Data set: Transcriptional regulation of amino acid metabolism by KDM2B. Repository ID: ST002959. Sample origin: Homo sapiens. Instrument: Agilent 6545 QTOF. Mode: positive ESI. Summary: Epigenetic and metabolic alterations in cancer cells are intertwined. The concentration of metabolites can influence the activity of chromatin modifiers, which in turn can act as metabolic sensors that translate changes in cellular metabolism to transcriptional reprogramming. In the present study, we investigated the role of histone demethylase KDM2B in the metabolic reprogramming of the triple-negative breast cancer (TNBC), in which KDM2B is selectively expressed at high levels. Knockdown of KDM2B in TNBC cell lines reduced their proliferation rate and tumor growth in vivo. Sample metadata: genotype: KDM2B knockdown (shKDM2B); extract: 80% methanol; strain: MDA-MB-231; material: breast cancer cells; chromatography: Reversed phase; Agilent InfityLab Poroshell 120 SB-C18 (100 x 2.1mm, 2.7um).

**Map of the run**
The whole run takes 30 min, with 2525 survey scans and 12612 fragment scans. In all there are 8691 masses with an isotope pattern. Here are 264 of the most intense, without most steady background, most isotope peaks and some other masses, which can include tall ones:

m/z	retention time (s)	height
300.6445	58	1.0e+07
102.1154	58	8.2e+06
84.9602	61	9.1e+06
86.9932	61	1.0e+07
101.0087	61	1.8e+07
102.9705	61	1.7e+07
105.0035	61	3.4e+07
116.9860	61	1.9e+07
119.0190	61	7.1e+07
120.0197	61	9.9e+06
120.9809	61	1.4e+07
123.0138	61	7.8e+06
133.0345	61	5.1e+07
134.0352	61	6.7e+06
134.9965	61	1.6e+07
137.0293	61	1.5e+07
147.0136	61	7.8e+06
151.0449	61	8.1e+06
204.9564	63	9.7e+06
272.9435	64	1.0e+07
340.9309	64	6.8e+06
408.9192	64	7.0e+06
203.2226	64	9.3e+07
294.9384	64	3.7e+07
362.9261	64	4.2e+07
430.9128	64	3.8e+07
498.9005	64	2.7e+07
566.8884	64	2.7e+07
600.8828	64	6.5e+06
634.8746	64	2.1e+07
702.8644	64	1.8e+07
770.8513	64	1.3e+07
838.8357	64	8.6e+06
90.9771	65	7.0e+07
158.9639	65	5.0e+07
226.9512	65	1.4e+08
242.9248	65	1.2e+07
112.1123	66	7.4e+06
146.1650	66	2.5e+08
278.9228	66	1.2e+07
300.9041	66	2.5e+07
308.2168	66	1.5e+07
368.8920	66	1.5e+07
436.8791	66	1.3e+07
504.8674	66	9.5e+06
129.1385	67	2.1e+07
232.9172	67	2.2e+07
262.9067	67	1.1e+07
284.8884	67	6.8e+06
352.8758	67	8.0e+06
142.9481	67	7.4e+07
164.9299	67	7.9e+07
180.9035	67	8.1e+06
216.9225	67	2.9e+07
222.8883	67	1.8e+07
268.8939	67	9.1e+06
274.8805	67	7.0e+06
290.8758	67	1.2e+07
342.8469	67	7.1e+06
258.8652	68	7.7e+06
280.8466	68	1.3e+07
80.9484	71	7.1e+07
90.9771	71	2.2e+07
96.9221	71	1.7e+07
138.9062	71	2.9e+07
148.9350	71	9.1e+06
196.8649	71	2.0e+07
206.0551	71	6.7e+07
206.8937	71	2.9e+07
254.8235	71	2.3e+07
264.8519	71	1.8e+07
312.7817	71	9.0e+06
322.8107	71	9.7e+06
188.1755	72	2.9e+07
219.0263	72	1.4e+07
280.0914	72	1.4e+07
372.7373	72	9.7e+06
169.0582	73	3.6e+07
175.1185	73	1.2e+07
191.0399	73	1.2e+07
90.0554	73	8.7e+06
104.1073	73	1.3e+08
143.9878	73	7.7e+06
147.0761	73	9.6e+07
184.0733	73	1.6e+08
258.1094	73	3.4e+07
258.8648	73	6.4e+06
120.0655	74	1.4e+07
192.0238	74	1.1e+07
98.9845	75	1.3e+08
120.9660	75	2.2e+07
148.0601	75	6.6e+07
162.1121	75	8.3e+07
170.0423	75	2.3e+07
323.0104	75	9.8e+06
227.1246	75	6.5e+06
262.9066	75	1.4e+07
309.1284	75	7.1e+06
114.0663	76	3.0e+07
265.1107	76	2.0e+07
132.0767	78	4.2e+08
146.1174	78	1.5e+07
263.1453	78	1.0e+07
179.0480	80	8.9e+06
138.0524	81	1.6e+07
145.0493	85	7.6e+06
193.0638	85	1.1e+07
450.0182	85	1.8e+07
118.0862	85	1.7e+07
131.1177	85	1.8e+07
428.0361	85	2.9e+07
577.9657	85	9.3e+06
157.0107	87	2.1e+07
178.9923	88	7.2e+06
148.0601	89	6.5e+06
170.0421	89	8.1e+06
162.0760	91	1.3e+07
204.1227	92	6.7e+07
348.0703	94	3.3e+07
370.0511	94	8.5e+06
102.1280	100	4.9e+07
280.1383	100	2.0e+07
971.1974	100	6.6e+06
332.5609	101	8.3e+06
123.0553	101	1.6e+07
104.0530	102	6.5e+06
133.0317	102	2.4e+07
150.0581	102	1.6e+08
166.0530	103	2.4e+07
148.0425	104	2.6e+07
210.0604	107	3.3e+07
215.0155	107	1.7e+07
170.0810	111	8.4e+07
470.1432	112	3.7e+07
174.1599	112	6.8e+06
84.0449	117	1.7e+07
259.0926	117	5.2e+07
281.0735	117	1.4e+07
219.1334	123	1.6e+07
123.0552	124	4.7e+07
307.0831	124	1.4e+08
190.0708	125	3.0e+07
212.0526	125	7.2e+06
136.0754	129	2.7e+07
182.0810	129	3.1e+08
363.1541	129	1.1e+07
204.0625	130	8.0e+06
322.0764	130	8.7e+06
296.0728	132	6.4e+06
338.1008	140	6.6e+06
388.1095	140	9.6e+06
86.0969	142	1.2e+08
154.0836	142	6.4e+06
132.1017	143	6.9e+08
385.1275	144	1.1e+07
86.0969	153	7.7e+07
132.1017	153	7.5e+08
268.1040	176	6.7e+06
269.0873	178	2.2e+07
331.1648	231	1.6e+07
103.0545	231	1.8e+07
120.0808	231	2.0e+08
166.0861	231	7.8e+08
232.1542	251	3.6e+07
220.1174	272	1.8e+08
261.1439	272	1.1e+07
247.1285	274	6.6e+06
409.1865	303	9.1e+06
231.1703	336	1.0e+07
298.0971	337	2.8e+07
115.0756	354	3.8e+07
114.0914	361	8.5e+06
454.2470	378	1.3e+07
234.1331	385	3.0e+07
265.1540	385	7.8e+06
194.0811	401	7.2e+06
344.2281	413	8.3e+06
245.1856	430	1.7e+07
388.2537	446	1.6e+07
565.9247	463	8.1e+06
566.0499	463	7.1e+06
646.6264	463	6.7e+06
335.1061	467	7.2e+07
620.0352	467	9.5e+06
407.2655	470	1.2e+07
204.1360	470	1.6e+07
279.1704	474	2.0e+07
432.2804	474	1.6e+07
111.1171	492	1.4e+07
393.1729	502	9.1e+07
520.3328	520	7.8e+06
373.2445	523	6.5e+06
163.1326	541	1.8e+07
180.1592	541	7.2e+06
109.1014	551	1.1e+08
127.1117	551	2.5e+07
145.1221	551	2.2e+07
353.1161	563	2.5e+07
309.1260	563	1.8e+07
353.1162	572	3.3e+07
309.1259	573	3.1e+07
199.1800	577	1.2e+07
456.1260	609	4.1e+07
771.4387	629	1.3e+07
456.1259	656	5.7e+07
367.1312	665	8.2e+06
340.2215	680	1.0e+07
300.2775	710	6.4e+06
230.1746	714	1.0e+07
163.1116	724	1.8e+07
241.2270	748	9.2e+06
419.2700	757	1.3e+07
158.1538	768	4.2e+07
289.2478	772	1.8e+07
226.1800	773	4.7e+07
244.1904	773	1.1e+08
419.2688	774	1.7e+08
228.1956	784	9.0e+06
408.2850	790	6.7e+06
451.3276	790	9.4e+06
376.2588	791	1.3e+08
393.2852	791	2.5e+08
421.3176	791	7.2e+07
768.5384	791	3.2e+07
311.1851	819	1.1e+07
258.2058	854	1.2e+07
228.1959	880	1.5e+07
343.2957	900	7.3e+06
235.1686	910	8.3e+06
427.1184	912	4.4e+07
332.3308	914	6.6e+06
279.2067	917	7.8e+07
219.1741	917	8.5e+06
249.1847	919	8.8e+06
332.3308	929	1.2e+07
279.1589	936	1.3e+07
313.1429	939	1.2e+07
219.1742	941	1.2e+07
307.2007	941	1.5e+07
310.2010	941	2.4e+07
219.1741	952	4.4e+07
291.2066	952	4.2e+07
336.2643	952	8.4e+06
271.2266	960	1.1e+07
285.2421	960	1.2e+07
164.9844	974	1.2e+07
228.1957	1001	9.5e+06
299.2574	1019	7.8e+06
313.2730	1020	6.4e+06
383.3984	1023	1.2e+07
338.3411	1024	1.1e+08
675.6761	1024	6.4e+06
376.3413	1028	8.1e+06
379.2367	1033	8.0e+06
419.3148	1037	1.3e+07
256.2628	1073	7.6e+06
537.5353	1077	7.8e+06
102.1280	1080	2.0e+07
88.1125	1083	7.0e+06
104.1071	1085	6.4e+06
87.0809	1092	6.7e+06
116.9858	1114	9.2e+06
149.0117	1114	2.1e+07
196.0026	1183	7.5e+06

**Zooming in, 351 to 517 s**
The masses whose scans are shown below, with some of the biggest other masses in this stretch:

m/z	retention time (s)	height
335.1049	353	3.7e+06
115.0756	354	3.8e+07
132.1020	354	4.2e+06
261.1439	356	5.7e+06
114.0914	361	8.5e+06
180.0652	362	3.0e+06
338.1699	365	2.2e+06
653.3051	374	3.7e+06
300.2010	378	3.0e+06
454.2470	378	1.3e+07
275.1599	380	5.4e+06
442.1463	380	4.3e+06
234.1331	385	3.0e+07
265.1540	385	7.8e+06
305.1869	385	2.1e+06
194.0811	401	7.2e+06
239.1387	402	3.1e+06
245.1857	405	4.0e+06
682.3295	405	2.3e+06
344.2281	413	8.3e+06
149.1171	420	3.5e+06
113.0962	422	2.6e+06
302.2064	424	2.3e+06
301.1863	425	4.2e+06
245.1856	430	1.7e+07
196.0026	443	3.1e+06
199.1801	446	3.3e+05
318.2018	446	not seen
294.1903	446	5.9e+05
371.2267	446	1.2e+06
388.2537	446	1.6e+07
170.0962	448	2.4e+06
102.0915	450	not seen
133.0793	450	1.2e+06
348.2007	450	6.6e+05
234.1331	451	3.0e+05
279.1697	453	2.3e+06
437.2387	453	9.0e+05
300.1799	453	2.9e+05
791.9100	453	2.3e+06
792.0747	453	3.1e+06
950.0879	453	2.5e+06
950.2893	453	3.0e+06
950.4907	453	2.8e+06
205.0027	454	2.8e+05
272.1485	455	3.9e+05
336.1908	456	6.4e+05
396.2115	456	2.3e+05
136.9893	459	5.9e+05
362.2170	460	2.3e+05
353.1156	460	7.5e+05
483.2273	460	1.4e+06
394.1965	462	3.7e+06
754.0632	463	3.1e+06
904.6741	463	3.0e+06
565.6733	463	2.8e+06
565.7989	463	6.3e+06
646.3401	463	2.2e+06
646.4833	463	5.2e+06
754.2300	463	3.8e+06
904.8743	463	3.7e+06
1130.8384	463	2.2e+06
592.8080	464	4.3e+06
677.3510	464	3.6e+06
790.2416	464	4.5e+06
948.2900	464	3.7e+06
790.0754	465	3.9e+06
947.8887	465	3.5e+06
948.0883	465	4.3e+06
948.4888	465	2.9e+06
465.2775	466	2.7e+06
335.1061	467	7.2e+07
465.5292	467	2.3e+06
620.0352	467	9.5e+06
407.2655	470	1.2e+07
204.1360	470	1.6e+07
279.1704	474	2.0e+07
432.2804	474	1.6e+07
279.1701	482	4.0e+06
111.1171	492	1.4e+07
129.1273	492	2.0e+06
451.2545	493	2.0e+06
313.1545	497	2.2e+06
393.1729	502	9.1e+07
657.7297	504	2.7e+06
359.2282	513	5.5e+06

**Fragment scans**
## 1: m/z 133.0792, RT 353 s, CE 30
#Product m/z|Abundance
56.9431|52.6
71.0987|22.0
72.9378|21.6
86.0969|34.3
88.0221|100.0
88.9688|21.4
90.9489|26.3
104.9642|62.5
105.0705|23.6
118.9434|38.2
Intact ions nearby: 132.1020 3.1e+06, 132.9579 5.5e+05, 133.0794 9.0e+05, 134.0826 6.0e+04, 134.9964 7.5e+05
Tentative composition C5H13N2S+. Much of the strong signal is not assigned to this ion.

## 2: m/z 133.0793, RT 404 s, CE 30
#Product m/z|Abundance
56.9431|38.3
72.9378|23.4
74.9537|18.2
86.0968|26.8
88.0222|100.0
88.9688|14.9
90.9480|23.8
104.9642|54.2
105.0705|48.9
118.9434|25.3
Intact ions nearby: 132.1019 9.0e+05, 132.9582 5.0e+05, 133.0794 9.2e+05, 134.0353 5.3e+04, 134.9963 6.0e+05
Tentative composition C5H13N2S+. Much of the strong signal is not assigned to this ion.

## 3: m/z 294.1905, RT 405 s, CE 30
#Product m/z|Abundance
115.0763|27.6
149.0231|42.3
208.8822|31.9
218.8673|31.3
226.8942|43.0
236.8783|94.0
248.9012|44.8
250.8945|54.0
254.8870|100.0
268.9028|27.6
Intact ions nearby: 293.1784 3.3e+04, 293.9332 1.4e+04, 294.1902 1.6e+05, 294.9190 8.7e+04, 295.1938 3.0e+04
Likely inorganic or metal-containing ion. Estimated probability 0.80.

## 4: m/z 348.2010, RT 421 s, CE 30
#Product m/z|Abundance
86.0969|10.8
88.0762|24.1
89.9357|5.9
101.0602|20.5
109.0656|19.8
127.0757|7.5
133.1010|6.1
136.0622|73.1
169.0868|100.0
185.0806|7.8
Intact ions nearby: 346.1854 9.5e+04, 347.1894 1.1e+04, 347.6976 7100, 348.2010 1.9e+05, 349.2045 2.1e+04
Tentative composition C16H30NO7+. The call may need more than this one scan. Estimated probability 0.67.
Fragment ions:
  101.0602 C5H9O2+
  109.0656 C7H9O+
  127.0757 C7H11O2+
  133.1010 C10H13+
  169.0868 C9H13O3+
  185.0806 C9H13O4+

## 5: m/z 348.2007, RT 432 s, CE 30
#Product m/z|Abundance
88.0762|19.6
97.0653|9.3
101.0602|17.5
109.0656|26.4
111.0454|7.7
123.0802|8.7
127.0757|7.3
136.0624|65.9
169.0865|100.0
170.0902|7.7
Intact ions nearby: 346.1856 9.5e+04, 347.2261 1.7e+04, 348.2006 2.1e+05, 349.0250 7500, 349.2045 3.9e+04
Tentative composition C16H30NO7+. The call may need more than this one scan. Estimated probability 0.66.
Fragment ions:
  97.0653 C6H9O+
  101.0602 C5H9O2+
  109.0656 C7H9O+
  111.0454 C6H7O2+
  123.0802 C8H11O+
  127.0757 C7H11O2+
  169.0865 C9H13O3+

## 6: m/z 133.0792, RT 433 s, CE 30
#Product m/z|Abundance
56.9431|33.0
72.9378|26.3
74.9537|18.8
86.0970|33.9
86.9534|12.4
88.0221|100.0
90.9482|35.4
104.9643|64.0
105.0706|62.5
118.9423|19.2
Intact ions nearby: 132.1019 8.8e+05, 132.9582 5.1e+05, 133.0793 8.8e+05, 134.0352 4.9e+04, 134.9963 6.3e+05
Tentative composition C5H13N2S+. Much of the strong signal is not assigned to this ion.

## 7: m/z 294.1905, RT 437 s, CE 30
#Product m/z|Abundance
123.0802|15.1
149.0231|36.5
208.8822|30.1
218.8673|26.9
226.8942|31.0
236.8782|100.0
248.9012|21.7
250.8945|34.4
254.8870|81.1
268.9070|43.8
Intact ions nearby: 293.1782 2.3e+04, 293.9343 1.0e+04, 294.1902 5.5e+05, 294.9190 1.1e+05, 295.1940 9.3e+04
Likely inorganic or metal-containing ion. Estimated probability 0.80.

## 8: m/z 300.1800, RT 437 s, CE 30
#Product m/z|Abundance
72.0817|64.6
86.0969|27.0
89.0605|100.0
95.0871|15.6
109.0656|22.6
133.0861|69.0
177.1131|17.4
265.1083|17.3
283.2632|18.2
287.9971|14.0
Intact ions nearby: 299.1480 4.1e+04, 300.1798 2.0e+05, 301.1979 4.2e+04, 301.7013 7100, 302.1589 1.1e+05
The ion is C15H26NO5+. Estimated probability 1.00.
Fragment ions:
  89.0605 C4H9O2+
  109.0656 C7H9O+
  133.0861 C6H13O3+
  177.1131 C8H17O4+

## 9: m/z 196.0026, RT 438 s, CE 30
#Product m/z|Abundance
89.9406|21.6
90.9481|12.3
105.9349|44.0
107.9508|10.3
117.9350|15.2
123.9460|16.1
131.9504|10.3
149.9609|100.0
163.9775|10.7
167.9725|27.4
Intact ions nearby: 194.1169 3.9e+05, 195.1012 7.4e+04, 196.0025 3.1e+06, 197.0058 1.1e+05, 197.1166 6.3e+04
Likely inorganic or metal-containing ion. Estimated probability 0.80.

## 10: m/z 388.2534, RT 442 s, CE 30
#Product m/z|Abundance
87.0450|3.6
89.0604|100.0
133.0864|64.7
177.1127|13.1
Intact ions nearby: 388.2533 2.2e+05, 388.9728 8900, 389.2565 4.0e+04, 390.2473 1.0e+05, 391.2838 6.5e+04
C16H34O9, seen as [M+NH4]+; assigned to Octaethylene glycol, OCCOCCOCCOCCOCCOCCOCCOCCO. Estimated probability 0.91. Likely class: Organooxygen compounds.
Fragment ions:
  89.0604 C4H9O2+ from *CCOCCO
  133.0864 C6H13O3+ from *CCOCCOCCO
  177.1127 C8H17O4+ from *CCOCCOCCOCCO
Chance of each structure for C16H34O9 [M+NH4]+:
  Octaethylene glycol, OCCOCCOCCOCCOCCOCCOCCOCCO 0.91
  other 0.09

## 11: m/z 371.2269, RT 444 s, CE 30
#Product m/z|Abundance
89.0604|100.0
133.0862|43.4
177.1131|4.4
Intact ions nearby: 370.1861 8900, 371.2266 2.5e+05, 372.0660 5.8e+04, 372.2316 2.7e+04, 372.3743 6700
Elutes with scan 10, and the two masses fit one molecule, C16H34O9, as [M+NH4]+ there and [M+H]+ here. C16H34O9, seen as [M+H]+; assigned to Octaethylene glycol, OCCOCCOCCOCCOCCOCCOCCOCCO. Estimated probability 0.91. Likely class: Organooxygen compounds.
Fragment ions:
  89.0604 C4H9O2+ from *CCOCCO
  133.0862 C6H13O3+ from *CCOCCOCCO
  177.1131 C8H17O4+ from *CCOCCOCCOCCO
Chance of each structure for C16H34O9 [M+H]+:
  Octaethylene glycol, OCCOCCOCCOCCOCCOCCOCCOCCO 0.91
  other 0.09

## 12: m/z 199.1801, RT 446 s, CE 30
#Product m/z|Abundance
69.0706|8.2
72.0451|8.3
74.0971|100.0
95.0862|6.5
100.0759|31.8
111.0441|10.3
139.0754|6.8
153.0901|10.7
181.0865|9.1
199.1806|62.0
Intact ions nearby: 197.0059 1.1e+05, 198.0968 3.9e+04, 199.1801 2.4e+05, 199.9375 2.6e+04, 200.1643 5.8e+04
Ion C11H23N2O+, likely [M+H]+ of C11H22N2O; structure open. Estimated probability 0.91. Likely class: Organic carbonic acids and derivatives.
Fragment ions:
  69.0706 C5H9+
  72.0451 C3H6NO+
  74.0971 C4H12N+
  95.0862 C7H11+
  100.0759 C5H10NO+ loss of C6H13N
  199.1806 C11H23N2O+ precursor
Chance of each structure for C11H22N2O [M+H]+:
  3-cyclohexyl-1,1-diethylurea, CCN(CC)C(=O)NC1CCCCC1 0.42
  3-(cyclopentylmethyl)-1,1-diethylurea, CCN(CC)C(=O)NCC1CCCC1 0.06
  other 0.52

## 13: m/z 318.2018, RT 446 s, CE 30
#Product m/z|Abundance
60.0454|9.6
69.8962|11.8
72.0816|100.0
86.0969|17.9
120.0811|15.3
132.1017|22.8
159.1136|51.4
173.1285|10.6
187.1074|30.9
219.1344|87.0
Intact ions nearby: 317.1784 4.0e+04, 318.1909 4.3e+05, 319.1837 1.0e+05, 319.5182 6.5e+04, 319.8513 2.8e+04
Ion C14H28N3O5+, likely [M+H]+ of C14H27N3O5; structure open. Estimated probability 0.98. Likely class: Polypeptides.
Fragment ions:
  60.0454 C2H6NO+
  72.0816 C4H10N+
  86.0969 C5H12N+
  120.0811 C8H10N+
  132.1017 C6H14NO2+
  159.1136 C7H15N2O2+
  173.1285 C8H17N2O2+
  187.1074 C8H15N2O3+
  219.1344 C9H19N2O4+ loss of C5H9NO

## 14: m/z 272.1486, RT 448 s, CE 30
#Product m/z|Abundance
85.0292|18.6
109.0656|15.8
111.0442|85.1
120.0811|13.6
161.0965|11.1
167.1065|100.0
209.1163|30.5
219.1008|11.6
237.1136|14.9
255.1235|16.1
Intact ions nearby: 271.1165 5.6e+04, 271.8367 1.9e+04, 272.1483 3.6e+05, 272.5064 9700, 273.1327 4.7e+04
Ion C13H22NO5+, likely [M+NH4]+ of C13H18O5; structure open. Estimated probability 0.95.
Fragment ions:
  85.0292 C4H5O2+
  109.0656 C7H9O+
  111.0442 C6H7O2+
  161.0965 C11H13O+
  167.1065 C10H15O2+
  237.1136 C13H17O4+ loss of H2O + NH3
  255.1235 C13H19O5+ loss of NH3

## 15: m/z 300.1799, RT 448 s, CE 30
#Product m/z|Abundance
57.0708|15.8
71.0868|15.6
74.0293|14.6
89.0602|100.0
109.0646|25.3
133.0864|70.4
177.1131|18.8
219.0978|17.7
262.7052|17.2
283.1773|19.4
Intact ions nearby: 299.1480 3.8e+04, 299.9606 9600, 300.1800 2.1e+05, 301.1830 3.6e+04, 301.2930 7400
The ion is C15H26NO5+. Estimated probability 0.99.
Fragment ions:
  57.0708 C4H9+
  71.0868 C5H11+
  89.0602 C4H9O2+
  109.0646 C7H9O+
  133.0864 C6H13O3+
  177.1131 C8H17O4+

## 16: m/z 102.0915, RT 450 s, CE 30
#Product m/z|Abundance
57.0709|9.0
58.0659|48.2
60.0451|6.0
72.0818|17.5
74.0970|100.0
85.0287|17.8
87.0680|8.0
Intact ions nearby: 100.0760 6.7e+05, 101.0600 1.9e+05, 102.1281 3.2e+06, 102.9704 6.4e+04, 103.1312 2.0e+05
The ion is C5H12NO+. Estimated probability 0.94.
Fragment ions:
  57.0709 C4H9+ loss of CH3NO
  58.0659 C3H8N+ loss of C2H4O
  60.0451 C2H6NO+ loss of C3H6
  72.0818 C4H10N+ loss of CH2O
  74.0970 C4H12N+ loss of CO

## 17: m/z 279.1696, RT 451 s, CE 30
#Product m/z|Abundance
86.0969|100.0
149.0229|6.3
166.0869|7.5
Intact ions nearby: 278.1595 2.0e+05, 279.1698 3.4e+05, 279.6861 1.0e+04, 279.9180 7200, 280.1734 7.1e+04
Ion C15H23N2O3+, likely [M+H]+ of C15H22N2O3; structure open. Estimated probability 0.99. Likely class: Carboxylic acids and derivatives.
Fragment ions:
  86.0969 C5H12N+
  166.0869 C9H12NO2+
Chance of each structure for C15H22N2O3 [M+H]+:
  H-Ile-Phe, CCC(C)C(N)C(=O)NC(Cc1ccccc1)C(=O)O 0.17
  H-Leu-Phe-OH, CC(C)CC(N)C(=O)NC(Cc1ccccc1)C(=O)O 0.06
  other 0.77

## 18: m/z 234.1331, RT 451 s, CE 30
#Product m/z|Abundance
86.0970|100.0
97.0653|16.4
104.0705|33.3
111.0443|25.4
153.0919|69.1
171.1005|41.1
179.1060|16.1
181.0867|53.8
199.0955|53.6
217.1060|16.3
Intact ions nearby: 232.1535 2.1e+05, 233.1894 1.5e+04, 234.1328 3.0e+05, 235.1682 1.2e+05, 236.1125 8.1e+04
The ion is C10H20NO5+. Estimated probability 1.00.
Fragment ions:
  97.0653 C6H9O+
  111.0443 C6H7O2+
  153.0919 C9H13O2+
  181.0867 C10H13O3+ loss of 2 H2O + NH3

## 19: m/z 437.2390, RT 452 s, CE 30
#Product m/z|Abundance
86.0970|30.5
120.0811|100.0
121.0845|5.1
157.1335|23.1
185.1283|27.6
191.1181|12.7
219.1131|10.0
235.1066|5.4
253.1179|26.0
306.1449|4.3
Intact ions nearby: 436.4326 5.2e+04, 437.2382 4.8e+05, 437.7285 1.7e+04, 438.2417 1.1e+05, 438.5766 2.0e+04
Ion C21H33N4O6+, likely [M+H]+ of C21H32N4O6; structure open. Estimated probability 0.99. Likely class: Polypeptides.
Fragment ions:
  86.0970 C5H12N+
  120.0811 C8H10N+
  157.1335 C8H17N2O+
  185.1283 C9H17N2O2+
  191.1181 C11H15N2O+
  219.1131 C12H15N2O2+

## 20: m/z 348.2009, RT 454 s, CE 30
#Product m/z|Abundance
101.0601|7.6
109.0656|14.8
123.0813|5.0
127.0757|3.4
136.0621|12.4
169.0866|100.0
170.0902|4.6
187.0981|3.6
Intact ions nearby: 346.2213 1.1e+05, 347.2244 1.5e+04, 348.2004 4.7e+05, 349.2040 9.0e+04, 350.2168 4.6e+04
Ion C16H30NO7+, likely [M+NH4]+ of C16H26O7; structure open. A better scan would help confirm this. Estimated probability 0.91.
Fragment ions:
  101.0601 C5H9O2+
  109.0656 C7H9O+
  123.0813 C8H11O+
  169.0866 C9H13O3+

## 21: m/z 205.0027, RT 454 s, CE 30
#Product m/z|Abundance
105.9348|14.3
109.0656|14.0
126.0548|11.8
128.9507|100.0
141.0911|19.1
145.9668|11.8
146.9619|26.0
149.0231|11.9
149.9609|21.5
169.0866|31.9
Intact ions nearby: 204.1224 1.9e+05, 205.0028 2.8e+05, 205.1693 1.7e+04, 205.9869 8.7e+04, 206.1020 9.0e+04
Likely iron adduct ion: FeC5H11NO4+. Estimated probability 0.96.

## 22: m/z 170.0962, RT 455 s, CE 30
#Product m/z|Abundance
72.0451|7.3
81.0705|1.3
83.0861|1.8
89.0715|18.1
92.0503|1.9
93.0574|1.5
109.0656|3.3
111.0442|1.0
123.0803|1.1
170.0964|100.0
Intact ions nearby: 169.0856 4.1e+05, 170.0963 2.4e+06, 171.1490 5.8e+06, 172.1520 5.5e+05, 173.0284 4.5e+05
The ion is C12H12N+.

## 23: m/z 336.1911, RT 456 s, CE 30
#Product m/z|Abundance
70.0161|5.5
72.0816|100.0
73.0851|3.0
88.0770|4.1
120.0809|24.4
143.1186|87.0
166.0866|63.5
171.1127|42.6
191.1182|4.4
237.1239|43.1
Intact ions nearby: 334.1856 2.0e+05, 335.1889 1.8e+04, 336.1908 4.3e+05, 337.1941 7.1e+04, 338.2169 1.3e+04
[M+H]+ of C17H25N3O4; a weak lead is Ala-Val-Phe, CC(N)C(=O)NC(C(=O)NC(Cc1ccccc1)C(=O)O)C(C)C or something close to it. Estimated probability 0.53. Likely class: Polypeptides.
Fragment ions:
  72.0816 C4H10N+
  88.0770 C4H10NO+
  120.0809 C8H10N+
  143.1186 C7H15N2O+
  166.0866 C9H12NO2+
  171.1127 C8H15N2O2+
  191.1182 C11H15N2O+
  237.1239 C12H17N2O3+ loss of C5H9NO
Chance of each structure for C17H25N3O4 [M+H]+:
  Ala-Val-Phe, CC(N)C(=O)NC(C(=O)NC(Cc1ccccc1)C(=O)O)C(C)C 0.25
  Val-Ala-Phe, CC(NC(=O)C(N)C(C)C)C(=O)NC(Cc1ccccc1)C(=O)O 0.07
  other 0.68

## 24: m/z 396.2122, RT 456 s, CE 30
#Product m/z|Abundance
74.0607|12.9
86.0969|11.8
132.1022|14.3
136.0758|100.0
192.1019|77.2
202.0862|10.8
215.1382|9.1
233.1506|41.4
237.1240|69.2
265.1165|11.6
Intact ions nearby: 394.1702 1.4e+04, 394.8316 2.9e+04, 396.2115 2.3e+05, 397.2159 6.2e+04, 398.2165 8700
[M+H]+ of C19H29N3O6; a weak lead is Tyr-Leu-Thr, CC(C)CC(NC(=O)C(N)Cc1ccc(O)cc1)C(=O)NC(C(=O)O)C(C)O or something close to it. Estimated probability 0.51.
Fragment ions:
  74.0607 C3H8NO+
  86.0969 C5H12N+
  132.1022 C6H14NO2+
  136.0758 C8H10NO+
  192.1019 C11H14NO2+
  202.0862 C12H12NO2+
  233.1506 C10H21N2O4+
  237.1240 C12H17N2O3+

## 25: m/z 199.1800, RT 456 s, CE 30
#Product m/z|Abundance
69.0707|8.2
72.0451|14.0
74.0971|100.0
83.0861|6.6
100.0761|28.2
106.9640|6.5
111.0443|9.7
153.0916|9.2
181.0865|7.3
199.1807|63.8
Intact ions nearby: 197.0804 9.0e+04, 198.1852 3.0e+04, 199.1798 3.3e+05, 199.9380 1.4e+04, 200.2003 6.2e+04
Ion C11H23N2O+, likely [M+H]+ of C11H22N2O; structure open. Estimated probability 0.89.
Fragment ions:
  69.0707 C5H9+
  72.0451 C3H6NO+
  74.0971 C4H12N+
  83.0861 C6H11+
  100.0761 C5H10NO+ loss of C6H13N
  199.1807 C11H23N2O+ precursor
Chance of each structure for C11H22N2O [M+H]+:
  3-cyclohexyl-1,1-diethylurea, CCN(CC)C(=O)NC1CCCCC1 0.16
  other 0.84

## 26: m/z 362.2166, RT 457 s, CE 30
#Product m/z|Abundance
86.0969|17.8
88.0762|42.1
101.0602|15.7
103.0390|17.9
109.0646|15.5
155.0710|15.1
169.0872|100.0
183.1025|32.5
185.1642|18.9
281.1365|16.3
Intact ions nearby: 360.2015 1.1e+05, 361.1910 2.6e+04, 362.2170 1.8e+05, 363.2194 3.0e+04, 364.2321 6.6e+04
Tentative composition C17H32NO7+. Estimated probability 0.61.
Fragment ions:
  86.0969 C5H12N+
  88.0762 C4H10NO+
  101.0602 C5H9O2+
  103.0390 C4H7O3+
  109.0646 C7H9O+
  155.0710 C8H11O3+
  169.0872 C9H13O3+
  183.1025 C10H15O3+

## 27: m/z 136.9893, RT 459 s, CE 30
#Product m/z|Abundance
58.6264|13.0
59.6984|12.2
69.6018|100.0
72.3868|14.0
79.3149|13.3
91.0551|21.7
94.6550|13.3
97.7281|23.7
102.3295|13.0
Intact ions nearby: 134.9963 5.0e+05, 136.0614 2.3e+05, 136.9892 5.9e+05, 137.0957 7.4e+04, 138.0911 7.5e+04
Likely iron adduct ion: FeC2H9O3+. A better scan would help confirm this. Estimated probability 0.95.

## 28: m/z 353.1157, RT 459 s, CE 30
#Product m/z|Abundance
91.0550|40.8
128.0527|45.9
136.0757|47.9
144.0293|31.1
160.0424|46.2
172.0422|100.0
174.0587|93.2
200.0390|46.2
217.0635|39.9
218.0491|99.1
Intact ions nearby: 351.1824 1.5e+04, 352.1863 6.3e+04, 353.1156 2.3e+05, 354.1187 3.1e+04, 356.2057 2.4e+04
Ion C16H21N2O5S+, likely [M+H]+ of C16H20N2O5S; structure open. Estimated probability 0.96. Likely class: Carboxylic acids and derivatives.
Fragment ions:
  91.0550 C7H7+
  128.0527 C6H10NS+
  136.0757 C8H10NO+
  144.0293 C5H6NO4+
  160.0424 C6H10NO2S+
  174.0587 C7H12NO2S+
  200.0390 C8H10NO3S+
  218.0491 C8H12NO4S+
Chance of each structure for C16H20N2O5S [M+H]+:
  Benzylpenicilloic acid, CC1(C)SC(C(NC(=O)Cc2ccccc2)C(=O)O)NC1C(=O)O 0.43
  CC1(C)C(C(=O)O)N2C(=O)C(NC(=O)Cc3ccccc3)C2[SH]1O 0.10
  CC(C)(S)C(NC=C(NC(=O)Cc1ccccc1)C(=O)O)C(=O)O 0.03
  other 0.44

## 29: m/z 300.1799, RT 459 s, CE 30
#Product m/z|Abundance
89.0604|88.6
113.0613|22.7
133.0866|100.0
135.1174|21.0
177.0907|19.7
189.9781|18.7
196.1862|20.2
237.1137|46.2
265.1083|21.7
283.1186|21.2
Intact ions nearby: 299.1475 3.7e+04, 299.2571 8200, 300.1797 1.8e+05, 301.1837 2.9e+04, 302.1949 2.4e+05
The ion is C15H26NO5+. Estimated probability 0.97.
Fragment ions:
  89.0604 C4H9O2+
  133.0866 C6H13O3+
  135.1174 C10H15+
  237.1137 C13H17O4+

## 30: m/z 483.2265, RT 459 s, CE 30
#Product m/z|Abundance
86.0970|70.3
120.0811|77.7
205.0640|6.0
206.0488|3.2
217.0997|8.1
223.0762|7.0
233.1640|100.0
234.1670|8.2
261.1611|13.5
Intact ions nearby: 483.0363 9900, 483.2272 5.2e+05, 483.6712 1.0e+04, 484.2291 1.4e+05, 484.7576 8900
The ion is C22H35N4O6S+. Estimated probability 0.99. Likely class: Polypeptides.
Fragment ions:
  86.0970 C5H12N+
  120.0811 C8H10N+
  261.1611 C15H21N2O2+

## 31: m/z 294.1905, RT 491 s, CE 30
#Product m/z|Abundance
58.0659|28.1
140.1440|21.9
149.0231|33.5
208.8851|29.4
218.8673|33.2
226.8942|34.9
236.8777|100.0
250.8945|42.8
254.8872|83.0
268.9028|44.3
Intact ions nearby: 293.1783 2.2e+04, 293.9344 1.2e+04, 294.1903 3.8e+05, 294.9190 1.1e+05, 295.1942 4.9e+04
Likely inorganic or metal-containing ion. Estimated probability 0.80.

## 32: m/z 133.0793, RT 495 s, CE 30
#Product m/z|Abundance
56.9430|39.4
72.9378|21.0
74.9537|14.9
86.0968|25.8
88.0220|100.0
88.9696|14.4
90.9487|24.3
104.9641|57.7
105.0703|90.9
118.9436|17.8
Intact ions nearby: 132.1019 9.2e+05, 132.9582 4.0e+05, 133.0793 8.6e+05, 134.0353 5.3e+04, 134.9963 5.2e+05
Tentative composition C5H13N2S+. Much of the strong signal is not assigned to this ion.

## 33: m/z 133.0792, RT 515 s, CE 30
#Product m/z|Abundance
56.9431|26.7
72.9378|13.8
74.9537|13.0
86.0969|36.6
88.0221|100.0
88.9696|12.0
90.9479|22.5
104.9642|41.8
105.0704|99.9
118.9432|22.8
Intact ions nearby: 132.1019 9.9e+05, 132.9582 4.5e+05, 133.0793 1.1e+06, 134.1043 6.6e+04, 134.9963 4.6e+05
Tentative composition C5H13N2S+. Much of the strong signal is not assigned to this ion.

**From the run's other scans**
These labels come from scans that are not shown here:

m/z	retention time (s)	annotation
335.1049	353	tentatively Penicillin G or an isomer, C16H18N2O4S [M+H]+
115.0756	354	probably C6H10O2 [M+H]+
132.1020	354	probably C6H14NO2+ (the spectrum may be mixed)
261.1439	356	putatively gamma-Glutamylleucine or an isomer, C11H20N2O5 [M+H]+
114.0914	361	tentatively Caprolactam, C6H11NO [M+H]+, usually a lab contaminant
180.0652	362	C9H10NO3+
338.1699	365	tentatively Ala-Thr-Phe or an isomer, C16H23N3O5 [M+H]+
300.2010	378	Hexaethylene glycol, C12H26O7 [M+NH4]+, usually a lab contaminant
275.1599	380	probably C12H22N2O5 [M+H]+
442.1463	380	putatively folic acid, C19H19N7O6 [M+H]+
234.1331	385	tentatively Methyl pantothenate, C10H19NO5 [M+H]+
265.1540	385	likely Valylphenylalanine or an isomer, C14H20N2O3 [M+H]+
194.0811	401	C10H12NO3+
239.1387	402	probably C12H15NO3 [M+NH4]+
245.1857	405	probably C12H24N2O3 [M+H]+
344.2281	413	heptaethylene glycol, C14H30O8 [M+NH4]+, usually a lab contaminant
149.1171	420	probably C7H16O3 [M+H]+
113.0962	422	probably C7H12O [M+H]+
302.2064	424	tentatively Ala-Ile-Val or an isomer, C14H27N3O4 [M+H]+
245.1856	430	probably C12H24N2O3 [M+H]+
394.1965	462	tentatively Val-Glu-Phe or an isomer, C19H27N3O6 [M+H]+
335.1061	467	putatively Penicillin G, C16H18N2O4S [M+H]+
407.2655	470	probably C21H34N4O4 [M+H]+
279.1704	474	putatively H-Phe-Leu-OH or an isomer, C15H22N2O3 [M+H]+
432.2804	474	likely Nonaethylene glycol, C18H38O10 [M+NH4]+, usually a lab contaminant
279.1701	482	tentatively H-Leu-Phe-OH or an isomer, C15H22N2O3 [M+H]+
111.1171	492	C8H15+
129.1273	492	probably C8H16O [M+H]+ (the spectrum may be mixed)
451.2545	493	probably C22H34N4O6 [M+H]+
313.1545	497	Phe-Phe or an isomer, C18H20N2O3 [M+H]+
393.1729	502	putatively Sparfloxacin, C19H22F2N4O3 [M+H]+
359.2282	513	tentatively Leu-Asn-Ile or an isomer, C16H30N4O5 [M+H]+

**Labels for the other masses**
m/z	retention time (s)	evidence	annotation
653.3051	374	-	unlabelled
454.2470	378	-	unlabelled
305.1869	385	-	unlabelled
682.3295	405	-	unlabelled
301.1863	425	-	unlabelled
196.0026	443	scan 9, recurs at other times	probably an inorganic or metal-containing ion (perhaps background, or a peak's tail)
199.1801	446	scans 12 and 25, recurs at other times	probably C11H22N2O [M+H]+ (perhaps background, or a peak's tail)
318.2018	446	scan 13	probably C14H27N3O5 [M+H]+ (not in the survey scan, so doubtful)
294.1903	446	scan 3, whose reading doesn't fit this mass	unlabelled
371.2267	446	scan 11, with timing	probably [M+H]+ of the molecule that gives 388.2537 (Octaethylene glycol), usually a lab contaminant
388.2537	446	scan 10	Octaethylene glycol, C16H34O9 [M+NH4]+, usually a lab contaminant
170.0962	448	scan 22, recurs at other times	probably C12H12N+ (perhaps background, or a peak's tail)
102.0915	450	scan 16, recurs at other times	C5H12NO+ (not in the survey scan, so doubtful) (perhaps background, or a peak's tail)
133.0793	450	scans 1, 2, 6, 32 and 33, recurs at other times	tentatively C5H13N2S+ (the spectrum may be mixed) (perhaps background, or a peak's tail)
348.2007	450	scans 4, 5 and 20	probably C16H26O7 [M+NH4]+
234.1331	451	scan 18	C10H20NO5+
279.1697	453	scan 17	probably C15H22N2O3 [M+H]+
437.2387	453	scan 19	probably C21H32N4O6 [M+H]+
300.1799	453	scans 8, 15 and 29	C15H26NO5+
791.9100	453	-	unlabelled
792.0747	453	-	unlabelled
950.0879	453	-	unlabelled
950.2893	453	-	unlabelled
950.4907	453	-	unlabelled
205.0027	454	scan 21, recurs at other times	probably an iron adduct ion (perhaps background, or a peak's tail)
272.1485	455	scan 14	probably C13H18O5 [M+NH4]+
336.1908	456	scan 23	tentatively Ala-Val-Phe or an isomer, C17H25N3O4 [M+H]+
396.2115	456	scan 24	tentatively Tyr-Leu-Thr or an isomer, C19H29N3O6 [M+H]+
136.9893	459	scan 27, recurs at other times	probably an iron adduct ion (perhaps background, or a peak's tail)
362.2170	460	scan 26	tentatively C17H32NO7+
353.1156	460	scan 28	probably C16H20N2O5S [M+H]+
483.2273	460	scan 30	C22H35N4O6S+
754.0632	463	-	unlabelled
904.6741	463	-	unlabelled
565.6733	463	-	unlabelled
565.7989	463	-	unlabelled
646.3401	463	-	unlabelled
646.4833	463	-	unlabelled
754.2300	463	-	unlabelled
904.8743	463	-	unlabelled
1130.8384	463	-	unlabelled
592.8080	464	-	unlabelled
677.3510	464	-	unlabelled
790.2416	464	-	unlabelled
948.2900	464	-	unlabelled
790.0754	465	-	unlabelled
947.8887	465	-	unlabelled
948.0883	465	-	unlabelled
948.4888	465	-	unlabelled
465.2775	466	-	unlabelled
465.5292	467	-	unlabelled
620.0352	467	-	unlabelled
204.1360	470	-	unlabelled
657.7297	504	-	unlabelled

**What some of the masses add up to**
- At 446 s, 2 masses probably come from one molecule, Octaethylene glycol (C16H34O9), usually a lab contaminant: 388.2537 [M+NH4]+ and 371.2267 [M+H]+.